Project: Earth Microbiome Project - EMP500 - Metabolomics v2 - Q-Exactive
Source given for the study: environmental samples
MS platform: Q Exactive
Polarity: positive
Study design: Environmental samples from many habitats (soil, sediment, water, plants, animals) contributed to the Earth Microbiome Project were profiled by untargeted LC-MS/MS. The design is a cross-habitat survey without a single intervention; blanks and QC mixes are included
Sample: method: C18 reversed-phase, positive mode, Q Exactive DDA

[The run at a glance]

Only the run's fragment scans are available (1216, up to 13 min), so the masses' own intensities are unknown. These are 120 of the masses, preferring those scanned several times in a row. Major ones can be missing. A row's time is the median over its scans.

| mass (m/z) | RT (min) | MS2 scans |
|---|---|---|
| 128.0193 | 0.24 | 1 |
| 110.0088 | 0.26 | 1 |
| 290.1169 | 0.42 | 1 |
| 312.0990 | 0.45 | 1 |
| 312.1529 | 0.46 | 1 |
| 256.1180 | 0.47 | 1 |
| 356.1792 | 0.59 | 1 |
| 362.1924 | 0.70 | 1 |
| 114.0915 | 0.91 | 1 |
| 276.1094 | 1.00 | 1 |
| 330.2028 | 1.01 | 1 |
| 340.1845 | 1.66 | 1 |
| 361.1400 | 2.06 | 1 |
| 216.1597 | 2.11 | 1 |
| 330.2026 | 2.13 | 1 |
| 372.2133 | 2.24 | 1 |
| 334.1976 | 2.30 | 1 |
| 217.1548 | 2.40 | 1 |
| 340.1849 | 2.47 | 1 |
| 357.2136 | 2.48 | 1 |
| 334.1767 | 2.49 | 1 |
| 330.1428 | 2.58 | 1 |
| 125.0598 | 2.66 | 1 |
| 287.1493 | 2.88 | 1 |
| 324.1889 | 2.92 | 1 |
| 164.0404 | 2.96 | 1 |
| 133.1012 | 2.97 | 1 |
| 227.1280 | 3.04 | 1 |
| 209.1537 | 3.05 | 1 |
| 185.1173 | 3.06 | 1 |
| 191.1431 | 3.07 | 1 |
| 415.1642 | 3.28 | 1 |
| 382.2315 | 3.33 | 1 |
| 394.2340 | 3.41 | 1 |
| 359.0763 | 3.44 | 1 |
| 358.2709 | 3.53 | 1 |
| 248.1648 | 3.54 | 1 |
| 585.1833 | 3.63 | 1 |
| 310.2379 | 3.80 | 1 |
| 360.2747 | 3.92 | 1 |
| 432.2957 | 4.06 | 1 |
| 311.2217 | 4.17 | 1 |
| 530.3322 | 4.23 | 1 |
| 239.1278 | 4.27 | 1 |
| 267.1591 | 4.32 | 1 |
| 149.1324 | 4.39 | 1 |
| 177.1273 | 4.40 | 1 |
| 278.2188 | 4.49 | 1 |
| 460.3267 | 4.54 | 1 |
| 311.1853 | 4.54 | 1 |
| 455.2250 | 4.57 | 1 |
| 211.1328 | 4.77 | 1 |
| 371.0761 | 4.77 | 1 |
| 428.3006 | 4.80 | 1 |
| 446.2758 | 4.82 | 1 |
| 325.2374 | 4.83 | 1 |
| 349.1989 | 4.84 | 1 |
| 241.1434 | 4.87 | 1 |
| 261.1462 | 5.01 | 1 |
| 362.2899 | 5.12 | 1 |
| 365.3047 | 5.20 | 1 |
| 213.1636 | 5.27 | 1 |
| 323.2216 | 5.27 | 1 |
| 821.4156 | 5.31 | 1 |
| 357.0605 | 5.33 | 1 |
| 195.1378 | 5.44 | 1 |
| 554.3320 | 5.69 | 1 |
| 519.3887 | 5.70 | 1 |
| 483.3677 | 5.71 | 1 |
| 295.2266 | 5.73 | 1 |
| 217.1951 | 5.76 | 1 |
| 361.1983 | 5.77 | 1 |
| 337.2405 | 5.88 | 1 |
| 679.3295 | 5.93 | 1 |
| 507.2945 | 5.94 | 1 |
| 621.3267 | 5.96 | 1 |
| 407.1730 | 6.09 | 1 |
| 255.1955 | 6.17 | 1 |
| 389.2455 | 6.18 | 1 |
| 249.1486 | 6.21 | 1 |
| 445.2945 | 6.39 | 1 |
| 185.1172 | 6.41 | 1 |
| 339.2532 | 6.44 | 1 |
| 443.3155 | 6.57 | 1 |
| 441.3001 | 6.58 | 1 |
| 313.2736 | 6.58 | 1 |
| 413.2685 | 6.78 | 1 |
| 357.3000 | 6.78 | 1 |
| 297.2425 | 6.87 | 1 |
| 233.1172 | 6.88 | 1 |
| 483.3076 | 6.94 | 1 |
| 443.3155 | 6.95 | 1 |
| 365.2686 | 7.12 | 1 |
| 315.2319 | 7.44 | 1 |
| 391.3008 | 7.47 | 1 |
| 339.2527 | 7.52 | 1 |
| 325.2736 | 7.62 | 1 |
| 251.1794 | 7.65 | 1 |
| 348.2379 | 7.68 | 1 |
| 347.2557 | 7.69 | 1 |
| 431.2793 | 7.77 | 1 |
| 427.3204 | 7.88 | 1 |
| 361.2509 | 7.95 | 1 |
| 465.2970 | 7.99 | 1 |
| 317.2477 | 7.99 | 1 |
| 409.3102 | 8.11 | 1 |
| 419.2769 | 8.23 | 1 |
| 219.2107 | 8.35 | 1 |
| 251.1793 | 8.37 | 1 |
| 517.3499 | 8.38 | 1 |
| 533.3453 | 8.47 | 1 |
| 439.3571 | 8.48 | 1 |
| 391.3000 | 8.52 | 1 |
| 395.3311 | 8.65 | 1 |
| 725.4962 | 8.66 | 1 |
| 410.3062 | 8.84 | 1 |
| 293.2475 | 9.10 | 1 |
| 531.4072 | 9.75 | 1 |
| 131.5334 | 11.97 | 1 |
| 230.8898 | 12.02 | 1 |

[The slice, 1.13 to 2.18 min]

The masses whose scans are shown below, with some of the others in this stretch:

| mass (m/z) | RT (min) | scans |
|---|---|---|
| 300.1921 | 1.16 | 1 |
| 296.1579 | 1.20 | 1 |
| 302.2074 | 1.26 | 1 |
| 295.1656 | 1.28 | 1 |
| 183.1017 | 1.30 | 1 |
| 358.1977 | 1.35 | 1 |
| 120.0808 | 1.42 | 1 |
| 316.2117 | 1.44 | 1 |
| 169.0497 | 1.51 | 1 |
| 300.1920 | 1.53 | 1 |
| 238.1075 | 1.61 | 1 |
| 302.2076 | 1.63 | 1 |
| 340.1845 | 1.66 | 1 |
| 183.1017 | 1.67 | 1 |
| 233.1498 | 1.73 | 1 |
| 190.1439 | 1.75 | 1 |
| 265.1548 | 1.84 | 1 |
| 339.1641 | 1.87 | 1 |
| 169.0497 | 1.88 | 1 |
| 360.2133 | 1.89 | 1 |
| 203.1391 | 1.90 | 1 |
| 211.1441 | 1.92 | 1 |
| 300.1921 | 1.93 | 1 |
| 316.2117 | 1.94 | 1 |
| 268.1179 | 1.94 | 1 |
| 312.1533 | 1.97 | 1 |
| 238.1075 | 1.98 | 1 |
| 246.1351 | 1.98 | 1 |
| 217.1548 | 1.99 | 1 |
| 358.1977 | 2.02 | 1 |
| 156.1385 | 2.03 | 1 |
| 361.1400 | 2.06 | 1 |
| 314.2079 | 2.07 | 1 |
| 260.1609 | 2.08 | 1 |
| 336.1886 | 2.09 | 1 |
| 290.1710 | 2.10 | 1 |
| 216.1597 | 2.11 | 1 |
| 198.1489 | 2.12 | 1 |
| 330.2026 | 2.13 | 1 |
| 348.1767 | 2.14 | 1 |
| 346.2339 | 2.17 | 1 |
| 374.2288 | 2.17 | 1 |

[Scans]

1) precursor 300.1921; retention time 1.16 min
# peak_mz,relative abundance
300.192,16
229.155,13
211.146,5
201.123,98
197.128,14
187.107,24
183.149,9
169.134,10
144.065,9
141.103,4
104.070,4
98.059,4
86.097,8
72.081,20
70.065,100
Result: Likely formula C14H25N3O4 ([M+H]+, ion C14H26N3O4+).
Annotated peaks:
70.065: C4H8N+
72.081: C4H10N+
86.097: C5H12N+
98.059: C5H8NO+
104.070: C4H10NO2+
141.103: C7H13N2O+
144.065: C6H10NO3+
169.134: C9H17N2O+
183.149: C10H19N2O+
187.107: C8H15N2O3+
197.128: C10H17N2O2+
201.123: C9H17N2O3+ (C5H9NO lost)
229.155: C11H21N2O3+ (C3H5NO lost)
300.192: precursor

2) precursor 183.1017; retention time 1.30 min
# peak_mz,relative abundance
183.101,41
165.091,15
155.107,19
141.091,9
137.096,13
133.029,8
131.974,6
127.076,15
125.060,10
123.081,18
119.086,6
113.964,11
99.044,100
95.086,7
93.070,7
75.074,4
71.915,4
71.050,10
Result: Composition C10H15O3+; not identified further.
Annotated peaks:
71.050: C4H7O+
93.070: C7H9+ (C3H6O3 lost)
95.086: C7H11+ (C3H4O3 lost)
99.044: C5H7O2+ (C5H8O lost)
119.086: C9H11+ (CH2O2 + H2O lost)
123.081: C8H11O+ (C2H4O2 lost)
125.060: C7H9O2+ (C3H6O lost)
127.076: C7H11O2+ (C3H4O lost)
137.096: C9H13O+ (CH2O2 lost)
141.091: C8H13O2+ (C2H2O lost)
155.107: C9H15O2+ (CO lost)
165.091: C10H13O2+ (H2O lost)
183.101: precursor

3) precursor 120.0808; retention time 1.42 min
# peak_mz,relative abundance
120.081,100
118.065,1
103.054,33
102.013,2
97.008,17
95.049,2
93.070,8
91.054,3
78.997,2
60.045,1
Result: Composition C8H10N+; not identified further.
Annotated peaks:
91.054: C7H7+ (CH3N lost)
93.070: C7H9+ (HCN lost)
103.054: C8H7+ (NH3 lost)
120.081: precursor

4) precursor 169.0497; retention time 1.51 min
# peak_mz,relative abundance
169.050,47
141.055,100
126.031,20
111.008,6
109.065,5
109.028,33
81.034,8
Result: Likely formula C8H8O4 ([M+H]+, ion C8H9O4+).
Annotated peaks:
81.034: C5H5O+ (C3H4O3 lost)
109.028: C6H5O2+ (C2H4O2 lost)
111.008: C5H3O3+ (C3H6O lost)
126.031: C6H6O3+•
141.055: C7H9O3+ (CO lost)
169.050: precursor

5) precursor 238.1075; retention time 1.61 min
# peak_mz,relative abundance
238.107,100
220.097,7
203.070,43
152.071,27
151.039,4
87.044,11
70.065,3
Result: Composition C12H16NO4+; not identified further.
Annotated peaks:
70.065: C4H8N+
87.044: C4H7O2+
151.039: C8H7O3+ (C4H9NO lost)
152.071: C8H10NO2+ (C4H6O2 lost)
203.070: C12H11O3+ (H2O + NH3 lost)
220.097: C12H14NO3+ (H2O lost)
238.107: precursor

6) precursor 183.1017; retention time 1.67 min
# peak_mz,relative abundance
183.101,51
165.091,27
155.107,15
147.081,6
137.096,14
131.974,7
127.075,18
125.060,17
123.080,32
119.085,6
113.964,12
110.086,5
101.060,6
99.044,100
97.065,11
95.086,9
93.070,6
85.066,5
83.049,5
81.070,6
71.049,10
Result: Composition C10H15O3+; not identified further.
Annotated peaks:
71.049: C4H7O+
81.070: C6H9+
83.049: C5H7O+
85.066: C5H9O+ (C5H6O2 lost)
93.070: C7H9+ (C3H6O3 lost)
95.086: C7H11+ (C3H4O3 lost)
97.065: C6H9O+ (C4H6O2 lost)
99.044: C5H7O2+ (C5H8O lost)
101.060: C5H9O2+ (C5H6O lost)
119.085: C9H11+ (CH2O2 + H2O lost)
123.080: C8H11O+ (C2H4O2 lost)
125.060: C7H9O2+ (C3H6O lost)
127.075: C7H11O2+ (C3H4O lost)
137.096: C9H13O+ (CH2O2 lost)
147.081: C10H11O+ (2 H2O lost)
155.107: C9H15O2+ (CO lost)
165.091: C10H13O2+ (H2O lost)
183.101: precursor

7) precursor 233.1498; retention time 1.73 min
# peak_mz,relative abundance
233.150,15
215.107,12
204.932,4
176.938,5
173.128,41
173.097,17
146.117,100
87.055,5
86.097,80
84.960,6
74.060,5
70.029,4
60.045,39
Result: Likely formula C10H20N2O4 ([M+H]+, ion C10H21N2O4+).
Ranked candidates for C10H20N2O4 [M+H]+:
CCC(C)C(NC(=O)C(N)CO)C(=O)OC (in silico) 0.12
other 0.88
Annotated peaks:
60.045: C2H6NO+
70.029: C3H4NO+
74.060: C3H8NO+
86.097: C5H12N+
87.055: C3H7N2O+
146.117: C7H16NO2+ (C3H5NO2 lost)
173.128: C8H17N2O2+ (C2H4O2 lost)
233.150: precursor

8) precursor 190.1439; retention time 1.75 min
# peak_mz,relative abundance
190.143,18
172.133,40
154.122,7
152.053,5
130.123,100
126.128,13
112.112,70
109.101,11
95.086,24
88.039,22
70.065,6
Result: Likely formula C9H19NO3 ([M+H]+, ion C9H20NO3+).
Ranked candidates for C9H19NO3 [M+H]+:
CCCCCC(O)C(N)CC(=O)O (in silico) 0.19
CCCCC(O)CC(N)CC(=O)O (in silico) 0.03
other 0.78
Annotated peaks:
70.065: C4H8N+
88.039: C3H6NO2+
95.086: C7H11+
109.101: C8H13+
112.112: C7H14N+ (C2H6O3 lost)
126.128: C8H16N+ (CH2O2 + H2O lost)
130.123: C7H16NO+ (C2H4O2 lost)
154.122: C9H16NO+ (2 H2O lost)
172.133: C9H18NO2+ (H2O lost)
190.143: precursor

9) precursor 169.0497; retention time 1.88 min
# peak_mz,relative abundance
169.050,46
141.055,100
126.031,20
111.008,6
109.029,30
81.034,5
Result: Likely formula C8H8O4 ([M+H]+, ion C8H9O4+).
Annotated peaks:
81.034: C5H5O+ (C3H4O3 lost)
109.029: C6H5O2+ (C2H4O2 lost)
111.008: C5H3O3+ (C3H6O lost)
126.031: C6H6O3+•
141.055: C7H9O3+ (CO lost)
169.050: precursor

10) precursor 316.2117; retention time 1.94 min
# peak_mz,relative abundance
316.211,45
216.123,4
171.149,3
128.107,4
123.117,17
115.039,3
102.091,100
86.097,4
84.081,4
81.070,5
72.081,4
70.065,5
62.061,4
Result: Likely formula C16H29NO5 ([M+H]+, ion C16H30NO5+). Likely class: Fatty Acyls.
Ranked candidates for C16H29NO5 [M+H]+:
COC(=O)CCC(=O)OCCN1C(C)(C)CC(O)CC1(C)C 0.10
CC1(C)CC(OC(=O)CCCC(=O)O)CC(C)(C)N1CCO (in silico) 0.04
COC(=O)CCC(=O)OC1CC(C)(C)N(CCO)C(C)(C)C1 (in silico) 0.04
other 0.82
Annotated peaks:
62.061: C2H8NO+
70.065: C4H8N+
72.081: C4H10N+
81.070: C6H9+
84.081: C5H10N+
102.091: C5H12NO+
123.117: C9H15+
128.107: C7H14NO+
316.211: precursor

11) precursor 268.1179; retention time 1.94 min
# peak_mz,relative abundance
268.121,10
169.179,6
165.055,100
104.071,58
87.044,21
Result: Likely formula C13H17NO5 ([M+H]+, ion C13H18NO5+).
Annotated peaks:
87.044: C4H7O2+
104.071: C4H10NO2+
165.055: C9H9O3+

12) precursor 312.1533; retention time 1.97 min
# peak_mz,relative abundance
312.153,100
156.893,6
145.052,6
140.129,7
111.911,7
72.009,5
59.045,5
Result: Ion formula probably C12H23N3NaO5+. This ion alone may not settle the call.

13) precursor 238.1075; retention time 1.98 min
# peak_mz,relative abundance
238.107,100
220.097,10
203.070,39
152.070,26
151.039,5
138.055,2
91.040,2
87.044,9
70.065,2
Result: Composition C12H16NO4+; not identified further.
Annotated peaks:
70.065: C4H8N+
87.044: C4H7O2+
138.055: C7H8NO2+
151.039: C8H7O3+ (C4H9NO lost)
152.070: C8H10NO2+ (C4H6O2 lost)
203.070: C12H11O3+ (H2O + NH3 lost)
220.097: C12H14NO3+ (H2O lost)
238.107: precursor

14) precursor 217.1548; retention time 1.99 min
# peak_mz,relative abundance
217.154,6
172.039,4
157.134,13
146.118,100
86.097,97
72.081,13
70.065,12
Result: Likely formula C10H20N2O3 ([M+H]+, ion C10H21N2O3+). Likely class: Carboxylic acids and derivatives.
Annotated peaks:
70.065: C4H8N+
72.081: C4H10N+
86.097: C5H12N+
146.118: C7H16NO2+ (C3H5NO lost)
157.134: C8H17N2O+ (C2H4O2 lost)
217.154: precursor

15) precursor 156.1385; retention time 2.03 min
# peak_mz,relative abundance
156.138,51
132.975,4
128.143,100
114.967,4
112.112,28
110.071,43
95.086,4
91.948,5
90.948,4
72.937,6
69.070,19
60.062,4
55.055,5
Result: Composition C9H18NO+; not identified further.
Annotated peaks:
55.055: C4H7+
69.070: C5H9+ (C4H9NO lost)
112.112: C7H14N+ (C2H4O lost)
128.143: C8H18N+ (CO lost)
156.138: precursor

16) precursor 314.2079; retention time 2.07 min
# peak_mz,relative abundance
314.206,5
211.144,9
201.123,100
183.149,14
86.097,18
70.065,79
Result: Likely formula C15H27N3O4 ([M+H]+, ion C15H28N3O4+).
Annotated peaks:
70.065: C4H8N+
86.097: C5H12N+
183.149: C10H19N2O+
201.123: C9H17N2O3+
211.144: C11H19N2O2+
314.206: precursor

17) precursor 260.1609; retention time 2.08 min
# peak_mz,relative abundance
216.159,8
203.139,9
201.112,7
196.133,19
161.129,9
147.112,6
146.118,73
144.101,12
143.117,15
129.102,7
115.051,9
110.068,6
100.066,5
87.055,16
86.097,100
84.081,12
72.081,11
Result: Likely formula C11H21N3O4 ([M+H]+, ion C11H22N3O4+). Likely class: Carboxylic acids and derivatives.
Annotated peaks:
72.081: C4H10N+
84.081: C5H10N+
86.097: C5H12N+
87.055: C3H7N2O+
115.051: C4H7N2O2+
129.102: C6H13N2O+
143.117: C7H15N2O+
144.101: C7H14NO2+
146.118: C7H16NO2+
161.129: C7H17N2O2+ (C4H5NO2 lost)
201.112: C10H17O4+ (CH5N3 lost)
203.139: C9H19N2O3+ (C2H3NO lost)

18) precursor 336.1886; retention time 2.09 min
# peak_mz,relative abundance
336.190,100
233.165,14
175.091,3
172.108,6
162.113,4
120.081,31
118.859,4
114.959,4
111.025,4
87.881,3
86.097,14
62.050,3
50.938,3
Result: Elutes with scan 16, and together they fit one molecule, C15H27N3O4, as [M+H]+ there and [M+Na]+ here. That would make the ion C15H27N3NaO4+.
Annotated peaks:
86.097: C5H12N+
120.081: C8H10N+
162.113: C7H16NO3+
172.108: C7H14N3O2+
233.165: C14H21N2O+
336.190: precursor

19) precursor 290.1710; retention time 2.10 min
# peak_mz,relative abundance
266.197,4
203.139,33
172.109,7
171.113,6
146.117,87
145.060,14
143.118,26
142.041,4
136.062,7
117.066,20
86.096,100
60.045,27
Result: Likely formula C12H23N3O5 ([M+H]+, ion C12H24N3O5+). Likely class: Carboxylic acids and derivatives.
Ranked candidates for C12H23N3O5 [M+H]+:
COC(=O)C(CC(C)C)NC(=O)CNC(=O)C(N)CO (in silico) 0.12
other 0.88
Annotated peaks:
60.045: C2H6NO+
86.096: C5H12N+
117.066: C4H9N2O2+
143.118: C7H15N2O+
145.060: C5H9N2O3+
146.117: C7H16NO2+
171.113: C8H15N2O2+
172.109: C7H14N3O2+
203.139: C9H19N2O3+ (C3H5NO2 lost)

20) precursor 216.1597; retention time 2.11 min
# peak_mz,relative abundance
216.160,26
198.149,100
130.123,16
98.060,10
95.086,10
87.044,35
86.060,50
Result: Likely formula C11H21NO3 ([M+H]+, ion C11H22NO3+).
Annotated peaks:
86.060: C4H8NO+
87.044: C4H7O2+
95.086: C7H11+
98.060: C5H8NO+
130.123: C7H16NO+ (C4H6O2 lost)
198.149: C11H20NO2+ (H2O lost)
216.160: precursor

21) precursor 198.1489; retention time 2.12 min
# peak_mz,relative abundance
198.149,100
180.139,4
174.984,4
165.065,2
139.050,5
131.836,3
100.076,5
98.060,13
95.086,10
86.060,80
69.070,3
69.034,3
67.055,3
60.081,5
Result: Appears at about the same time as scan 20, and the two masses fit one molecule, C11H21NO3, as [M+H]+ there and [M+H-H2O]+ here. So this ion is probably C11H20NO2+.
Annotated peaks:
60.081: C3H10N+
86.060: C4H8NO+
95.086: C7H11+
98.060: C5H8NO+
100.076: C5H10NO+ (C6H10O lost)
180.139: C11H18NO+ (H2O lost)
198.149: precursor

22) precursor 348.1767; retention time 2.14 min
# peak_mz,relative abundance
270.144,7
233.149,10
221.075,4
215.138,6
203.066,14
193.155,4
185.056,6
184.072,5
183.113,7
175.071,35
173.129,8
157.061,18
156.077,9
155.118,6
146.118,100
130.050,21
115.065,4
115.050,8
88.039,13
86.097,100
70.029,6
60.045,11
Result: Likely formula C14H25N3O7 ([M+H]+, ion C14H26N3O7+).
Annotated peaks:
60.045: C2H6NO+
70.029: C3H4NO+
86.097: C5H12N+
88.039: C3H6NO2+
115.050: C4H7N2O2+
130.050: C5H8NO3+
146.118: C7H16NO2+
155.118: C8H15N2O+
156.077: C6H10N3O2+
157.061: C6H9N2O3+
173.129: C8H17N2O2+
175.071: C6H11N2O4+
183.113: C9H15N2O2+
185.056: C7H9N2O4+
193.155: C8H21N2O3+
203.066: C7H11N2O5+
215.138: C10H19N2O3+
233.149: C10H21N2O4+
270.144: C12H20N3O4+ (C2H6O3 lost)

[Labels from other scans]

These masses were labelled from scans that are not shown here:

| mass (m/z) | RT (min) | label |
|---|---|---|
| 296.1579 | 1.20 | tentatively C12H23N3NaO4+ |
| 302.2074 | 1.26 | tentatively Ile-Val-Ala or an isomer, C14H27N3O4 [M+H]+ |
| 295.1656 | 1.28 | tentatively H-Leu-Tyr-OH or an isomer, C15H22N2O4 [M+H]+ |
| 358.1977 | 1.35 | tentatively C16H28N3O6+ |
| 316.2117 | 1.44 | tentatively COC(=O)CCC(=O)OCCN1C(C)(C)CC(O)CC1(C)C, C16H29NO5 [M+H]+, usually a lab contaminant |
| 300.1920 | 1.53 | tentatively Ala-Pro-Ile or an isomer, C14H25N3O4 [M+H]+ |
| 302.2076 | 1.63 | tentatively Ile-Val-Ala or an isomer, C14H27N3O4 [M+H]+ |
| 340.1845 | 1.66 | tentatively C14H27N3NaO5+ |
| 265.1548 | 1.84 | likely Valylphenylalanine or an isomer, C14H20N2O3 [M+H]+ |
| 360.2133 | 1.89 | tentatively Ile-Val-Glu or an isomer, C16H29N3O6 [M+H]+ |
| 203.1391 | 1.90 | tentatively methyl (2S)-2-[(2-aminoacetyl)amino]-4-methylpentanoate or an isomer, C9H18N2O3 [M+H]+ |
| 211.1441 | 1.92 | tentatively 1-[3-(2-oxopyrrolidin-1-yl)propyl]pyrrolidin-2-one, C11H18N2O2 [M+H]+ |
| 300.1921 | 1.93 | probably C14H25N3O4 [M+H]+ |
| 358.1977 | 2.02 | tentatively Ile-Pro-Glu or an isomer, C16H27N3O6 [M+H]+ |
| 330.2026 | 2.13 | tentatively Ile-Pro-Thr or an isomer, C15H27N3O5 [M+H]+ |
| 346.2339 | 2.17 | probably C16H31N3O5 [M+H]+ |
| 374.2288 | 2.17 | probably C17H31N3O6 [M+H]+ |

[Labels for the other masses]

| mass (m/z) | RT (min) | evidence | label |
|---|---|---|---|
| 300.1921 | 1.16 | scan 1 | probably C14H25N3O4 [M+H]+ |
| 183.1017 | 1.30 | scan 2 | C10H15O3+ |
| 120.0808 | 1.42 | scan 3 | C8H10N+ |
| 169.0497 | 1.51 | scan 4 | probably C8H8O4 [M+H]+ |
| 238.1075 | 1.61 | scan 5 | C12H16NO4+ |
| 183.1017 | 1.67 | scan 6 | C10H15O3+ |
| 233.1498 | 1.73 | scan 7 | probably C10H20N2O4 [M+H]+ |
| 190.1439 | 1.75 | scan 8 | probably C9H19NO3 [M+H]+ |
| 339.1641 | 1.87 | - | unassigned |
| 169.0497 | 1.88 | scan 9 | probably C8H8O4 [M+H]+ |
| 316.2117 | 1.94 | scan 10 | probably C16H29NO5 [M+H]+ |
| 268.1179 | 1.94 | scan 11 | probably C13H17NO5 [M+H]+ |
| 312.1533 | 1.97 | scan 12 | tentatively C12H23N3NaO5+ |
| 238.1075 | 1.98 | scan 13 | C12H16NO4+ |
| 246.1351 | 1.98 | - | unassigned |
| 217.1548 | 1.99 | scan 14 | probably C10H20N2O3 [M+H]+ |
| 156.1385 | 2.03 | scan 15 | C9H18NO+ |
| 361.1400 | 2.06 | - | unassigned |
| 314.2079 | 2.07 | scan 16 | probably C15H27N3O4 [M+H]+ |
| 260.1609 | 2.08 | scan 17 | probably C11H21N3O4 [M+H]+ |
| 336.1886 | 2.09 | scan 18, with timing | probably [M+Na]+ of the molecule that gives 314.2079 (C15H27N3O4) |
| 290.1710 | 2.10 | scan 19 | probably C12H23N3O5 [M+H]+ |
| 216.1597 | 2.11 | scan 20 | probably C11H21NO3 [M+H]+ |
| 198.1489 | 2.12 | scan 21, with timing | probably [M+H-H2O]+ of the molecule that gives 216.1597 (C11H21NO3) |
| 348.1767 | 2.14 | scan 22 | probably C14H25N3O7 [M+H]+ |

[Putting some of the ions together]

- At 2.07 min, 2 masses probably come from one molecule, C15H27N3O4: 314.2079 [M+H]+ and 336.1886 [M+Na]+.
- At 2.11 min, 2 masses probably come from one molecule, C11H21NO3: 216.1597 [M+H]+ and 198.1489 [M+H-H2O]+.